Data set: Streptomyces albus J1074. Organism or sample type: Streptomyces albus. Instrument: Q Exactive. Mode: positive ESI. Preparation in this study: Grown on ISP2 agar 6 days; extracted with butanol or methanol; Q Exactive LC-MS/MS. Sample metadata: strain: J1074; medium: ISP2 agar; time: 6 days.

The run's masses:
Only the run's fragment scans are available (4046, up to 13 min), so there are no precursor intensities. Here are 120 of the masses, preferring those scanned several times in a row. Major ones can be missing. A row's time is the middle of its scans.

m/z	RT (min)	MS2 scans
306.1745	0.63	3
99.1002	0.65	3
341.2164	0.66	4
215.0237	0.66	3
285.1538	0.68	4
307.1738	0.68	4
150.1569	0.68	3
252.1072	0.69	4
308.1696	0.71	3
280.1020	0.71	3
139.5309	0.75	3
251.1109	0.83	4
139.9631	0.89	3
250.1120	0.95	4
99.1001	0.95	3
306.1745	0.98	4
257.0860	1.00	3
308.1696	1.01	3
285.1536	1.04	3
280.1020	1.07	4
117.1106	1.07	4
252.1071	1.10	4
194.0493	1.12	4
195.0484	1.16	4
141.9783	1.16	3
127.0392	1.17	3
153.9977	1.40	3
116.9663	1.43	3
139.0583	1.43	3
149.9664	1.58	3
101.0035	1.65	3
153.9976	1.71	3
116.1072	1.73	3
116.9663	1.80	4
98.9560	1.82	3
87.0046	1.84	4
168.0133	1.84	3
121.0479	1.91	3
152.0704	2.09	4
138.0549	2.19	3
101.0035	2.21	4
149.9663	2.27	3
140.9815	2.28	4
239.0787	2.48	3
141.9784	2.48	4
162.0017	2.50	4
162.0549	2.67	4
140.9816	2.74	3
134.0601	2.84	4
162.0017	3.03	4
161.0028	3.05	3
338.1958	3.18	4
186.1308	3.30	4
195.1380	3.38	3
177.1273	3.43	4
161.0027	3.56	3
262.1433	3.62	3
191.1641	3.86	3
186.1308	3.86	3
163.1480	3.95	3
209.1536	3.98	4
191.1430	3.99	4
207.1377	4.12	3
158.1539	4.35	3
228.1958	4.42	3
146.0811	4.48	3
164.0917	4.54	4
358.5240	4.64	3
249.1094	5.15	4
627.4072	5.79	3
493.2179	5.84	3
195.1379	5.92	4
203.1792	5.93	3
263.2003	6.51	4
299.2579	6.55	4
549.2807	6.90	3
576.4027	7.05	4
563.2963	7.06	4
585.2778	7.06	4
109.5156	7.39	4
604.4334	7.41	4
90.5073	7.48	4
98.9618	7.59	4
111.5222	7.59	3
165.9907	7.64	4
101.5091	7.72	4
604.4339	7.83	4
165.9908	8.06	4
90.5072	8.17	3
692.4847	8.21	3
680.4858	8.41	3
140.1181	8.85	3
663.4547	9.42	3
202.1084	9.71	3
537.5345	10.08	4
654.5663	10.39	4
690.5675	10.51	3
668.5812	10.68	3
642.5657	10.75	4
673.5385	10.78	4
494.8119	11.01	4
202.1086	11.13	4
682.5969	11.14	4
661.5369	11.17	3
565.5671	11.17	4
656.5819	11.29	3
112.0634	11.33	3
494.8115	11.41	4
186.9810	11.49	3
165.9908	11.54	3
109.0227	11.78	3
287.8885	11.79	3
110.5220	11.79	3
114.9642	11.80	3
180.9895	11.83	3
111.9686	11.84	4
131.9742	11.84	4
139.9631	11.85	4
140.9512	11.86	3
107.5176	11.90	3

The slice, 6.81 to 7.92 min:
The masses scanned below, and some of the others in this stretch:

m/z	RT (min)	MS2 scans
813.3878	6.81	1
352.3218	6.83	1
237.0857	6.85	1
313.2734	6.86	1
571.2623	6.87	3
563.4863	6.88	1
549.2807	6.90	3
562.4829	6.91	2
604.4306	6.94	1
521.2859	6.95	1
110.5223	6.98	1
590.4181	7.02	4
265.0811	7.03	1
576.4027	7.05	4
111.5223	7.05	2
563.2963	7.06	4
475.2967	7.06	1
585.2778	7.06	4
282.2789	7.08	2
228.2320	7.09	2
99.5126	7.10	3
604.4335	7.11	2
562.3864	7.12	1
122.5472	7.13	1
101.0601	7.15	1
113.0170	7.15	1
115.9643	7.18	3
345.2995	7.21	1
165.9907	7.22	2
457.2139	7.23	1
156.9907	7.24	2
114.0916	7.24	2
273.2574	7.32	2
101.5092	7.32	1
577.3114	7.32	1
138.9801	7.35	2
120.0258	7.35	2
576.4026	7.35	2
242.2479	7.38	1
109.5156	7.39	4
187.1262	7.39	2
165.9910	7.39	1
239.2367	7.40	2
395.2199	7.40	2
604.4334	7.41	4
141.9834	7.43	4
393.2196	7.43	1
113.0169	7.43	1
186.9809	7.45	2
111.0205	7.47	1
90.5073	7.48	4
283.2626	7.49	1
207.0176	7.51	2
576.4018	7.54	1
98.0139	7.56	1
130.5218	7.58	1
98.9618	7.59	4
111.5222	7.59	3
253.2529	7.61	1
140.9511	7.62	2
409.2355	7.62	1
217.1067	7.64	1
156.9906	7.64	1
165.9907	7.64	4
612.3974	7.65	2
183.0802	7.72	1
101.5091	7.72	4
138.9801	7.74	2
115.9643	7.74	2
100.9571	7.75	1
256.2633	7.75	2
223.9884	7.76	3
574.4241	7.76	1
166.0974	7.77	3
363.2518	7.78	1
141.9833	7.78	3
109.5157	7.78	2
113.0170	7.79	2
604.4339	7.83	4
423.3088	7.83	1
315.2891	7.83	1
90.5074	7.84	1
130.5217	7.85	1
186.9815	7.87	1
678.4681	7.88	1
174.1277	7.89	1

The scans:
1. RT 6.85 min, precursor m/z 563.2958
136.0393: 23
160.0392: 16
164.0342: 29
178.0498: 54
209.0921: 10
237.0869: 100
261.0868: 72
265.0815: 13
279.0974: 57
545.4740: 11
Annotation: Tentatively CCCCCCCC1C(=O)OC(C)C(NC(=O)c2cccc(NC=O)c2O)C(=O)OC(C)C1OC(=O)CC(C)C or a related isomer (C29H42N2O9, [M+H]+). Confidence 0.52.
Annotated peaks:
m/z 136.0393 C7H6NO2+
m/z 160.0392 C9H6NO2+
m/z 164.0342 C8H6NO3+
m/z 178.0498 C9H8NO3+
m/z 209.0921 C10H13N2O3+
m/z 237.0869 C11H13N2O4+
m/z 261.0868 C13H13N2O4+
m/z 265.0815 C12H13N2O5+
m/z 279.0974 C13H15N2O5+

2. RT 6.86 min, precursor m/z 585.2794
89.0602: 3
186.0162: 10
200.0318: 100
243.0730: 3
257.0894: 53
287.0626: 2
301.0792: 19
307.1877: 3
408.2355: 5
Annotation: Appears at about the same time as scan 1, and together they fit one molecule, C29H42N2O9, as [M+H]+ there and [M+Na]+ here. So this ion is probably C29H42N2NaO9+.
Chance of each structure for C29H42N2O9 [M+Na]+:
CCCCCCC1C(=O)OC(C)C(NC(=O)c2cccc(NC=O)c2OC)C(=O)OC(C)C1OC(=O)CC(C)C (11%)
CCCCCCCC1C(=O)OC(C)C(NC(=O)c2cccc(NC=O)c2O)C(=O)OC(C)C1OC(=O)CC(C)C (4%)
something else (85%)
Annotated peaks:
m/z 186.0162 C8H5NNaO3+
m/z 200.0318 C9H7NNaO3+
m/z 257.0894 C12H14N2NaO3+
m/z 301.0792 C13H14N2NaO5+
m/z 408.2355 C20H35NNaO6+

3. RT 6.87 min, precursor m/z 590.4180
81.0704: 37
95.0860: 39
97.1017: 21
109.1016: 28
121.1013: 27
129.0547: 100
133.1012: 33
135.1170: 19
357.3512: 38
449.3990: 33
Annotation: Ion C31H61NO7P+, likely [M+H]+ of C31H60NO7P; structure open. Confidence 0.88. Likely class: Glycerophospholipids.
Annotated peaks:
m/z 81.0704 C6H9+
m/z 95.0860 C7H11+
m/z 97.1017 C7H13+
m/z 109.1016 C8H13+
m/z 121.1013 C9H13+
m/z 129.0547 C6H9O3+
m/z 133.1012 C10H13+
m/z 135.1170 C10H15+
m/z 357.3512 C26H45+
m/z 449.3990 C29H53O3+

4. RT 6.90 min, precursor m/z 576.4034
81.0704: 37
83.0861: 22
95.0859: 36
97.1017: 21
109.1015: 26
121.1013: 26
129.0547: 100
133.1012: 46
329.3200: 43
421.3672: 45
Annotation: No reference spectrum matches. Formula candidates: C37H54NO4+ 0.35; C30H59NO7P+ 0.18. Small ions: 133.1012 C10H13+, 129.0547 C6H9O3+, 121.1013 C9H13+, 109.1015 C8H13+, 97.1017 C7H13+, 95.0859 C7H11+, 83.0861 C6H11+, 81.0704 C6H9+.

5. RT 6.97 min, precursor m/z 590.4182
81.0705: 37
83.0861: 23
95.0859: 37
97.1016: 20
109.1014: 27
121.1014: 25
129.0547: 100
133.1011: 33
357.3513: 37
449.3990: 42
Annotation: Best ion formula, uncertain: C31H61NO7P+. Confidence 0.90. Likely class: Glycerophospholipids.
Annotated peaks:
m/z 81.0705 C6H9+
m/z 83.0861 C6H11+
m/z 95.0859 C7H11+
m/z 97.1016 C7H13+
m/z 109.1014 C8H13+
m/z 121.1014 C9H13+
m/z 129.0547 C6H9O3+
m/z 133.1011 C10H13+
m/z 357.3513 C26H45+
m/z 449.3990 C29H53O3+

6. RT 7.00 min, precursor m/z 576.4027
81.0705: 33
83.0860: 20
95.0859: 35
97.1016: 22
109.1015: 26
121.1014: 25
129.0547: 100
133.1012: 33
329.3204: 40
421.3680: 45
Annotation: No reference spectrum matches. Formula candidates: C30H59NO7P+ 0.59; C37H54NO4+ 0.09. If right, neutral C30H58NO7P, [M+H]+. Assuming C30H59NO7P+: fragment formulas: 421.3680 C27H49O3+, 329.3204 C24H41+, 133.1012 C10H13+, 129.0547 C6H9O3+, 121.1014 C9H13+, 109.1015 C8H13+, 97.1016 C7H13+, 95.0859 C7H11+, 83.0860 C6H11+, 81.0705 C6H9+.

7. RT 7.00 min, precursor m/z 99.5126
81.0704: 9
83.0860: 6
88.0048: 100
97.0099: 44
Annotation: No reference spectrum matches. No formula scored well.

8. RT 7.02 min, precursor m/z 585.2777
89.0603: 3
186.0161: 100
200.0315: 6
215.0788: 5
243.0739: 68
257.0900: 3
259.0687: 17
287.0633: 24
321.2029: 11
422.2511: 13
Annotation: Elutes with scan 1, and the two masses fit one molecule, C29H42N2O9, as [M+H]+ there and [M+Na]+ here. Tentatively CCCCCCCC1C(=O)OC(C)C(NC(=O)c2cccc(NC=O)c2O)C(=O)OC(C)C1OC(=O)CC(C)C or a related isomer (C29H42N2O9, [M+Na]+). Confidence 0.53. Likely class: Benzene and substituted derivatives.
Chance of each structure for C29H42N2O9 [M+Na]+:
CCCCCCCC1C(=O)OC(C)C(NC(=O)c2cccc(NC=O)c2O)C(=O)OC(C)C1OC(=O)CC(C)C (6%)
Antimycin A15, CCCCCCC1C(=O)OC(C)C(NC(=O)c2cccc(NC=O)c2O)C(=O)OC(C)C1OC(=O)CCC(C)C (6%)
CCCCCCC1C(=O)OC(C)C(NC(=O)c2cccc(NC=O)c2O)C(=O)OC(C)C1OC(=O)CCCCC (4%)
something else (84%)
Annotated peaks:
m/z 186.0161 C8H5NNaO3+
m/z 200.0315 C9H7NNaO3+
m/z 215.0788 C10H12N2NaO2+
m/z 243.0739 C11H12N2NaO3+
m/z 259.0687 C11H12N2NaO4+
m/z 287.0633 C11H13NO8+•
m/z 321.2029 C14H29N2O6+
m/z 422.2511 C21H37NNaO6+

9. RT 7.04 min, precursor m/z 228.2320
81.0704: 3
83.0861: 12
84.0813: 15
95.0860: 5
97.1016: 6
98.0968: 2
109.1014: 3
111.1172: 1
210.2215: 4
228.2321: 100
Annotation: Ion C14H30NO+, likely [M+H]+ of C14H29NO; structure open. Confidence 0.97.
Chance of each structure for C14H29NO [M+H]+:
N-tetradecylidenehydroxylamine, CCCCCCCCCCCCCC=NO (19%)
something else (81%)
Annotated peaks:
m/z 81.0704 C6H9+
m/z 83.0861 C6H11+
m/z 84.0813 C5H10N+
m/z 95.0860 C7H11+
m/z 97.1016 C7H13+
m/z 98.0968 C6H12N+
m/z 109.1014 C8H13+
m/z 111.1172 C8H15+
m/z 210.2215 C14H28N+ loss of H2O
m/z 228.2321 precursor

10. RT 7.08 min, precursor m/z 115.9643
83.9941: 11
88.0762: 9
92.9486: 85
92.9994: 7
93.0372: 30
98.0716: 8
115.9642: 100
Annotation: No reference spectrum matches. No formula scored well.

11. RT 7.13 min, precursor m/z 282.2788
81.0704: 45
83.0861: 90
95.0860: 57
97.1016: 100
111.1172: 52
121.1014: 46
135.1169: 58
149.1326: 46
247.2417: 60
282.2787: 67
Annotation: A weak lead: FA 18:1 amide, C18H35NO, [M+H]+. Confidence 0.52.
Annotated peaks:
m/z 81.0704 C6H9+
m/z 83.0861 C6H11+
m/z 95.0860 C7H11+
m/z 97.1016 C7H13+
m/z 111.1172 C8H15+
m/z 121.1014 C9H13+
m/z 135.1169 C10H15+
m/z 149.1326 C11H17+
m/z 247.2417 C18H31+ loss of H2O + NH3
m/z 282.2787 precursor

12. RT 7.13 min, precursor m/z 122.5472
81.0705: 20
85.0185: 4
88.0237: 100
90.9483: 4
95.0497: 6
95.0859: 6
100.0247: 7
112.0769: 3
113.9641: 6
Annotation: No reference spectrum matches. No formula scored well.

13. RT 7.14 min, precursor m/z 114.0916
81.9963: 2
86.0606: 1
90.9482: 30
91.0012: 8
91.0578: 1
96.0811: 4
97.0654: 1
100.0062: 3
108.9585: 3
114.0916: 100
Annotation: The ion is C6H12NO+.

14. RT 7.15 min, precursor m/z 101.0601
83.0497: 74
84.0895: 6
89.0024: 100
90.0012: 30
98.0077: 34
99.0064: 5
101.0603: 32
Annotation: Ion C5H9O2+, likely [M+H]+ of C5H8O2; structure open.

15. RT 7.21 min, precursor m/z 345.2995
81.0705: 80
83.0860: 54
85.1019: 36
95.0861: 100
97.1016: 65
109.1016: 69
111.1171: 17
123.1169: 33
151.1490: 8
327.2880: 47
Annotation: Ion C20H41O4+, likely [M+H]+ of C20H40O4; structure open. Confidence 0.99. Likely class: Glycerolipids.
Annotated peaks:
m/z 81.0705 C6H9+
m/z 83.0860 C6H11+
m/z 85.1019 C6H13+
m/z 95.0861 C7H11+
m/z 97.1016 C7H13+
m/z 109.1016 C8H13+
m/z 111.1171 C8H15+
m/z 123.1169 C9H15+
m/z 151.1490 C11H19+

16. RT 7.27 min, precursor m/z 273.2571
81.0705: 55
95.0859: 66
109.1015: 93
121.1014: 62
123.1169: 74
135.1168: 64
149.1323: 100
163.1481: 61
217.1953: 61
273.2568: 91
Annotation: The ion is C20H33+. Confidence 1.00.
Annotated peaks:
m/z 81.0705 C6H9+
m/z 95.0859 C7H11+
m/z 109.1015 C8H13+
m/z 121.1014 C9H13+
m/z 123.1169 C9H15+
m/z 135.1168 C10H15+
m/z 149.1323 C11H17+
m/z 163.1481 C12H19+
m/z 217.1953 C16H25+ loss of C4H8
m/z 273.2568 precursor

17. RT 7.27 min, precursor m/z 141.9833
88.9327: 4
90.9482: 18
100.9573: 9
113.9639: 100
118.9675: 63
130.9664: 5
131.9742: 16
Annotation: Reads as inorganic or metal-containing ion. Confidence 0.80.

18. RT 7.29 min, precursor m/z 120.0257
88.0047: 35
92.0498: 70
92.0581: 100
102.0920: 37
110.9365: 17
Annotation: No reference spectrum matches. No formula scored well.

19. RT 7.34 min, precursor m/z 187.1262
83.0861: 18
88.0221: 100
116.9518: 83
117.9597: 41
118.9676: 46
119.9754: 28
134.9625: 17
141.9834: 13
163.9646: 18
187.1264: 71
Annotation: [M+H]+ of C9H18N2S; best candidate, uncertain: 3-cyclohexyl-1,1-dimethylthiourea, CN(C)C(=S)NC1CCCCC1. Much of the strong signal is not assigned to this ion.

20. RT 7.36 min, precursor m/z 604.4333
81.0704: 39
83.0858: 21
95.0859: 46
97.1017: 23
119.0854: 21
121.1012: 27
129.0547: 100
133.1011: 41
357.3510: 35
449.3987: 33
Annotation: Best ion formula, uncertain: C32H63NO7P+. Confidence 0.78. Likely class: Glycerophospholipids.
Annotated peaks:
m/z 81.0704 C6H9+
m/z 83.0858 C6H11+
m/z 95.0859 C7H11+
m/z 97.1017 C7H13+
m/z 119.0854 C9H11+
m/z 121.1012 C9H13+
m/z 129.0547 C6H9O3+
m/z 133.1011 C10H13+
m/z 357.3510 C26H45+
m/z 449.3987 C29H53O3+

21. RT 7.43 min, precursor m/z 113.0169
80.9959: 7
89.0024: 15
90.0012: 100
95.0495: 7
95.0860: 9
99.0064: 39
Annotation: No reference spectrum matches. No formula scored well.

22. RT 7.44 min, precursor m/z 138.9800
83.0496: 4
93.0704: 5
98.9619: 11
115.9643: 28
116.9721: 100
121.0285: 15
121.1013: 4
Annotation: Reads as nickel adduct ion (NiC4H5N2+). Confidence 0.85.

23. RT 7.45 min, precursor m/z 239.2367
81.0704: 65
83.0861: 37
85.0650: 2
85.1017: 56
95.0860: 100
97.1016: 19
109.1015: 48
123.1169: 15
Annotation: The ion is C16H31O+. Confidence 1.00. Likely class: Fatty Acyls.
Annotated peaks:
m/z 81.0704 C6H9+
m/z 83.0861 C6H11+
m/z 85.1017 C6H13+
m/z 95.0860 C7H11+
m/z 97.1016 C7H13+
m/z 109.1015 C8H13+
m/z 123.1169 C9H15+

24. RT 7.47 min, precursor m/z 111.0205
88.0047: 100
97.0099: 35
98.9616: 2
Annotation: Ion C2H8O3P+, likely [M+H]+ of C2H7O3P; structure open. Much of the strong signal is not assigned to this ion.

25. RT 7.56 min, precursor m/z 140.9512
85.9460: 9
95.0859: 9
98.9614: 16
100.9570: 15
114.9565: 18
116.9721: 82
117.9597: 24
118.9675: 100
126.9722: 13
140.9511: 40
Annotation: Reads as inorganic or metal-containing ion. Confidence 0.80.

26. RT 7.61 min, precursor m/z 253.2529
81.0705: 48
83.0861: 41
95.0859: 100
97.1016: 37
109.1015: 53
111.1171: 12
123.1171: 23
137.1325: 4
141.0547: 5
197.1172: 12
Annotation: The ion is C17H33O+. Confidence 1.00.
Chance of each structure for C17H34O2 [M+H-H2O]+:
5-hydroxyheptadecan-2-one, CCCCCCCCCCCCC(O)CCC(C)=O (18%)
2-hydroxyheptadecan-4-one, CCCCCCCCCCCCCC(=O)CC(C)O (5%)
something else (77%)
Annotated peaks:
m/z 81.0705 C6H9+
m/z 83.0861 C6H11+
m/z 95.0859 C7H11+
m/z 97.1016 C7H13+
m/z 109.1015 C8H13+
m/z 111.1171 C8H15+
m/z 123.1171 C9H15+
m/z 137.1325 C10H17+

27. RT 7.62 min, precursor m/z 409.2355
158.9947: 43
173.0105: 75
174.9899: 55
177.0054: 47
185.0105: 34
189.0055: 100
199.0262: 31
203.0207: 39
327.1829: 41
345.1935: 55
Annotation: Reads as calcium adduct ion (CaC18H38N2O4Na+). Confidence 0.69.

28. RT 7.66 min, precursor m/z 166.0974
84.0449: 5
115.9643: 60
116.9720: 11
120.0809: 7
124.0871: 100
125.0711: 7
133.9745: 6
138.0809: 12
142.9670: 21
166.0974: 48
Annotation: Ion C8H12N3O+, likely [M+H]+ of C8H11N3O; structure open.

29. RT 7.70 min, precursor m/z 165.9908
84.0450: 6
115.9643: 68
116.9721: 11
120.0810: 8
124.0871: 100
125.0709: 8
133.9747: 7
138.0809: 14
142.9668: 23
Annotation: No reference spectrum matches. No formula scored well.

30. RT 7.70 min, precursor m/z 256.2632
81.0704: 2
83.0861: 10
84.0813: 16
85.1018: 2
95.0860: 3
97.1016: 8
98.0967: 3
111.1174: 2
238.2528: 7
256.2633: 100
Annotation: Ion C16H34NO+, likely [M+H]+ of C16H33NO; structure open. Confidence 0.94.
Annotated peaks:
m/z 81.0704 C6H9+
m/z 83.0861 C6H11+
m/z 84.0813 C5H10N+
m/z 85.1018 C6H13+
m/z 95.0860 C7H11+
m/z 97.1016 C7H13+
m/z 98.0967 C6H12N+
m/z 111.1174 C8H15+
m/z 238.2528 C16H32N+ loss of H2O
m/z 256.2633 precursor

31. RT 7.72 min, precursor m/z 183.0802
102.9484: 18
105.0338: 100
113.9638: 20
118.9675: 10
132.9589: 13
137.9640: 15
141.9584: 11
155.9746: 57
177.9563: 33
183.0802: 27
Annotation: Tentatively Benzophenone, O=C(c1ccccc1)c1ccccc1 or a related isomer (C13H10O, [M+H]+). Much of the strong signal is not assigned to this ion.

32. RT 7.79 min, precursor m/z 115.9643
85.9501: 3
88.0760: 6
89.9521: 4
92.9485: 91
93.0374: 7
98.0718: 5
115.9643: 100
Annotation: Reads as inorganic or metal-containing ion. Confidence 0.65.

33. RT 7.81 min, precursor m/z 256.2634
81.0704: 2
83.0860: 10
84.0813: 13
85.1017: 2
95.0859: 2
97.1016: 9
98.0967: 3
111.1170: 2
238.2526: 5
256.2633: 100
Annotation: Ion C16H34NO+, likely [M+H]+ of C16H33NO; structure open. Confidence 0.94.
Annotated peaks:
m/z 81.0704 C6H9+
m/z 83.0860 C6H11+
m/z 84.0813 C5H10N+
m/z 85.1017 C6H13+
m/z 95.0859 C7H11+
m/z 97.1016 C7H13+
m/z 98.0967 C6H12N+
m/z 111.1170 C8H15+
m/z 238.2526 C16H32N+ loss of H2O
m/z 256.2633 precursor

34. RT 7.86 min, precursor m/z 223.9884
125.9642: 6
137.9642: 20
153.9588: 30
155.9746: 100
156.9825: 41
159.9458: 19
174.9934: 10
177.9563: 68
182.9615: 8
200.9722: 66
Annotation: Reads as inorganic or metal-containing ion. Confidence 0.80.

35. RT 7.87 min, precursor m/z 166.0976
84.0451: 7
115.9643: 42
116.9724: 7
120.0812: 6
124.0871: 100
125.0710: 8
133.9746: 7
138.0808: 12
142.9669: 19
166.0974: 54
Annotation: Ion C8H12N3O+, likely [M+H]+ of C8H11N3O; structure open. Confidence 0.90.
Annotated peaks:
m/z 84.0451 C4H6NO+ loss of C4H6N2
m/z 124.0871 C6H10N3+ loss of C2H2O
m/z 125.0710 C6H9N2O+ loss of C2H3N
m/z 166.0974 precursor

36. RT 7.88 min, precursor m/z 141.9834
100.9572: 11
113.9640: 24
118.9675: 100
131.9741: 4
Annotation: Reads as inorganic or metal-containing ion. Confidence 0.80.

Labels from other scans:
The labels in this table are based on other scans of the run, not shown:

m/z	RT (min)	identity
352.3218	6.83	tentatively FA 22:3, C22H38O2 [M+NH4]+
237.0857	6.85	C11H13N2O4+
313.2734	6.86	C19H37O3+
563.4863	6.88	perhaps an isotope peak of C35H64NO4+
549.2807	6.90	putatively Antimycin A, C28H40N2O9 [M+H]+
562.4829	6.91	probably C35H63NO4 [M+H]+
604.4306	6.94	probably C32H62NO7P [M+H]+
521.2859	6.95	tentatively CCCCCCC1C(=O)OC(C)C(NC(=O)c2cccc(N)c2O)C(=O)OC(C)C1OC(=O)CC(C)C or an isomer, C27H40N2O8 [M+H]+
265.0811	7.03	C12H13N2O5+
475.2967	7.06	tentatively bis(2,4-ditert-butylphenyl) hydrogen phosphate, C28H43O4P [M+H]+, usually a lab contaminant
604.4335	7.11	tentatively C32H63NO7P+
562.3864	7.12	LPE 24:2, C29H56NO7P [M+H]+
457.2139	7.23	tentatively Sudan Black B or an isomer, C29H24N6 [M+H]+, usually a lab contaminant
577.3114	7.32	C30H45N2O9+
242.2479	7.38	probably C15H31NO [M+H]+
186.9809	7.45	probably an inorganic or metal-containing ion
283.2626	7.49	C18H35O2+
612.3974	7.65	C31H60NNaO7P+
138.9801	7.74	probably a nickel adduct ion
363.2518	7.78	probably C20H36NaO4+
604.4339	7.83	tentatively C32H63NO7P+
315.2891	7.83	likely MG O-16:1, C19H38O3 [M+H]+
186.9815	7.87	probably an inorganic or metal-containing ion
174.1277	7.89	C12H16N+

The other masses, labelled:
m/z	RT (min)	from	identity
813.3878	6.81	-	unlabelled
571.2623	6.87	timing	probably [M+Na]+ of the molecule that gives 549.2807 (putatively Antimycin A)
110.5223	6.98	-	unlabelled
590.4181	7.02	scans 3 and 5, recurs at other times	probably C31H60NO7P [M+H]+ (perhaps background, or a peak's tail)
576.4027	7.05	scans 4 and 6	unlabelled
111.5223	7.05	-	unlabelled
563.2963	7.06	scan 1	tentatively CCCCCCCC1C(=O)OC(C)C(NC(=O)c2cccc(NC=O)c2O)C(=O)OC(C)C1OC(=O)CC(C)C or an isomer, C29H42N2O9 [M+H]+
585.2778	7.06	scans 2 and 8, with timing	probably [M+Na]+ of the molecule that gives 563.2963 (C29H42N2O9)
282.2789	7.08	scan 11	tentatively FA 18:1 amide, C18H35NO [M+H]+, usually a lab contaminant
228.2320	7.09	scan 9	probably C14H29NO [M+H]+
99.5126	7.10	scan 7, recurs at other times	unlabelled (perhaps background, or a peak's tail)
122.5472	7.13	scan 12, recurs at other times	unlabelled (perhaps background, or a peak's tail)
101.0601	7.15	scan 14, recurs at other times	probably C5H8O2 [M+H]+ (perhaps background, or a peak's tail)
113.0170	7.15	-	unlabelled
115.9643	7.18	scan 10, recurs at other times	unlabelled (perhaps background, or a peak's tail)
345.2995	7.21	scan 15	probably C20H40O4 [M+H]+
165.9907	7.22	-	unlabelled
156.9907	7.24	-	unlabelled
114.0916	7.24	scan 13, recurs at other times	probably C6H12NO+ (perhaps background, or a peak's tail)
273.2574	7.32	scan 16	C20H33+
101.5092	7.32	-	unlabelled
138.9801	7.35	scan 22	probably a nickel adduct ion
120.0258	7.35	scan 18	unlabelled
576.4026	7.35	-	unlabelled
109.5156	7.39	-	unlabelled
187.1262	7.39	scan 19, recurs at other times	tentatively 3-cyclohexyl-1,1-dimethylthiourea, C9H18N2S [M+H]+ (the spectrum may be mixed) (perhaps background, or a peak's tail)
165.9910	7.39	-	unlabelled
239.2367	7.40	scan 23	C16H31O+
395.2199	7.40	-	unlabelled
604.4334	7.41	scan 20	tentatively C32H63NO7P+
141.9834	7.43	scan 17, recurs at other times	probably an inorganic or metal-containing ion (perhaps background, or a peak's tail)
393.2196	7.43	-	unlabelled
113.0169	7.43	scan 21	unlabelled
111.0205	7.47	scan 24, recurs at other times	probably C2H7O3P [M+H]+ (the spectrum may be mixed) (perhaps background, or a peak's tail)
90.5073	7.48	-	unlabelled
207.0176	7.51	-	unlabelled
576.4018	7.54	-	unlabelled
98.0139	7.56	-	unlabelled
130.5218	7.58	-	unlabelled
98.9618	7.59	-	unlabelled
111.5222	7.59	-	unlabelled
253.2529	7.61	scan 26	C17H33O+
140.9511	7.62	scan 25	probably an inorganic or metal-containing ion
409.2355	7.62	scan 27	probably a calcium adduct ion
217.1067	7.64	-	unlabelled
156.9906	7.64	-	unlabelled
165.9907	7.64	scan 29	unlabelled
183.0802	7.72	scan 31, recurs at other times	tentatively Benzophenone or an isomer, C13H10O [M+H]+ (the spectrum may be mixed), usually a lab contaminant (perhaps background, or a peak's tail)
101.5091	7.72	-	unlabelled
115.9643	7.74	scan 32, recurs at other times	probably an inorganic or metal-containing ion (perhaps background, or a peak's tail)
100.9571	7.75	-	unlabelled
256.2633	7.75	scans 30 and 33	probably C16H33NO [M+H]+
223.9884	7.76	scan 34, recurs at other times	probably an inorganic or metal-containing ion (perhaps background, or a peak's tail)
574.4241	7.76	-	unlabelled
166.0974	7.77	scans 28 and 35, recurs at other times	probably C8H11N3O [M+H]+ (perhaps background, or a peak's tail)
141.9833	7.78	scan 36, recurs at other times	probably an inorganic or metal-containing ion (perhaps background, or a peak's tail)
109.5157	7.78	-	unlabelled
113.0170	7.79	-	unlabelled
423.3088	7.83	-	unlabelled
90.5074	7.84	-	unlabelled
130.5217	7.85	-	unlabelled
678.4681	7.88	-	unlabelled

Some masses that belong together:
- At 6.90 min, 2 masses probably come from one molecule, putatively Antimycin A (C28H40N2O9): 549.2807 [M+H]+ and 571.2623 [M+Na]+.
- At 7.06 min, 2 masses probably come from one molecule, tentatively CCCCCCCC1C(=O)OC(C)C(NC(=O)c2cccc(NC=O)c2O)C(=O)OC(C)C1OC(=O)CC(C)C or an isomer (C29H42N2O9): 563.2963 [M+H]+ and 585.2778 [M+Na]+.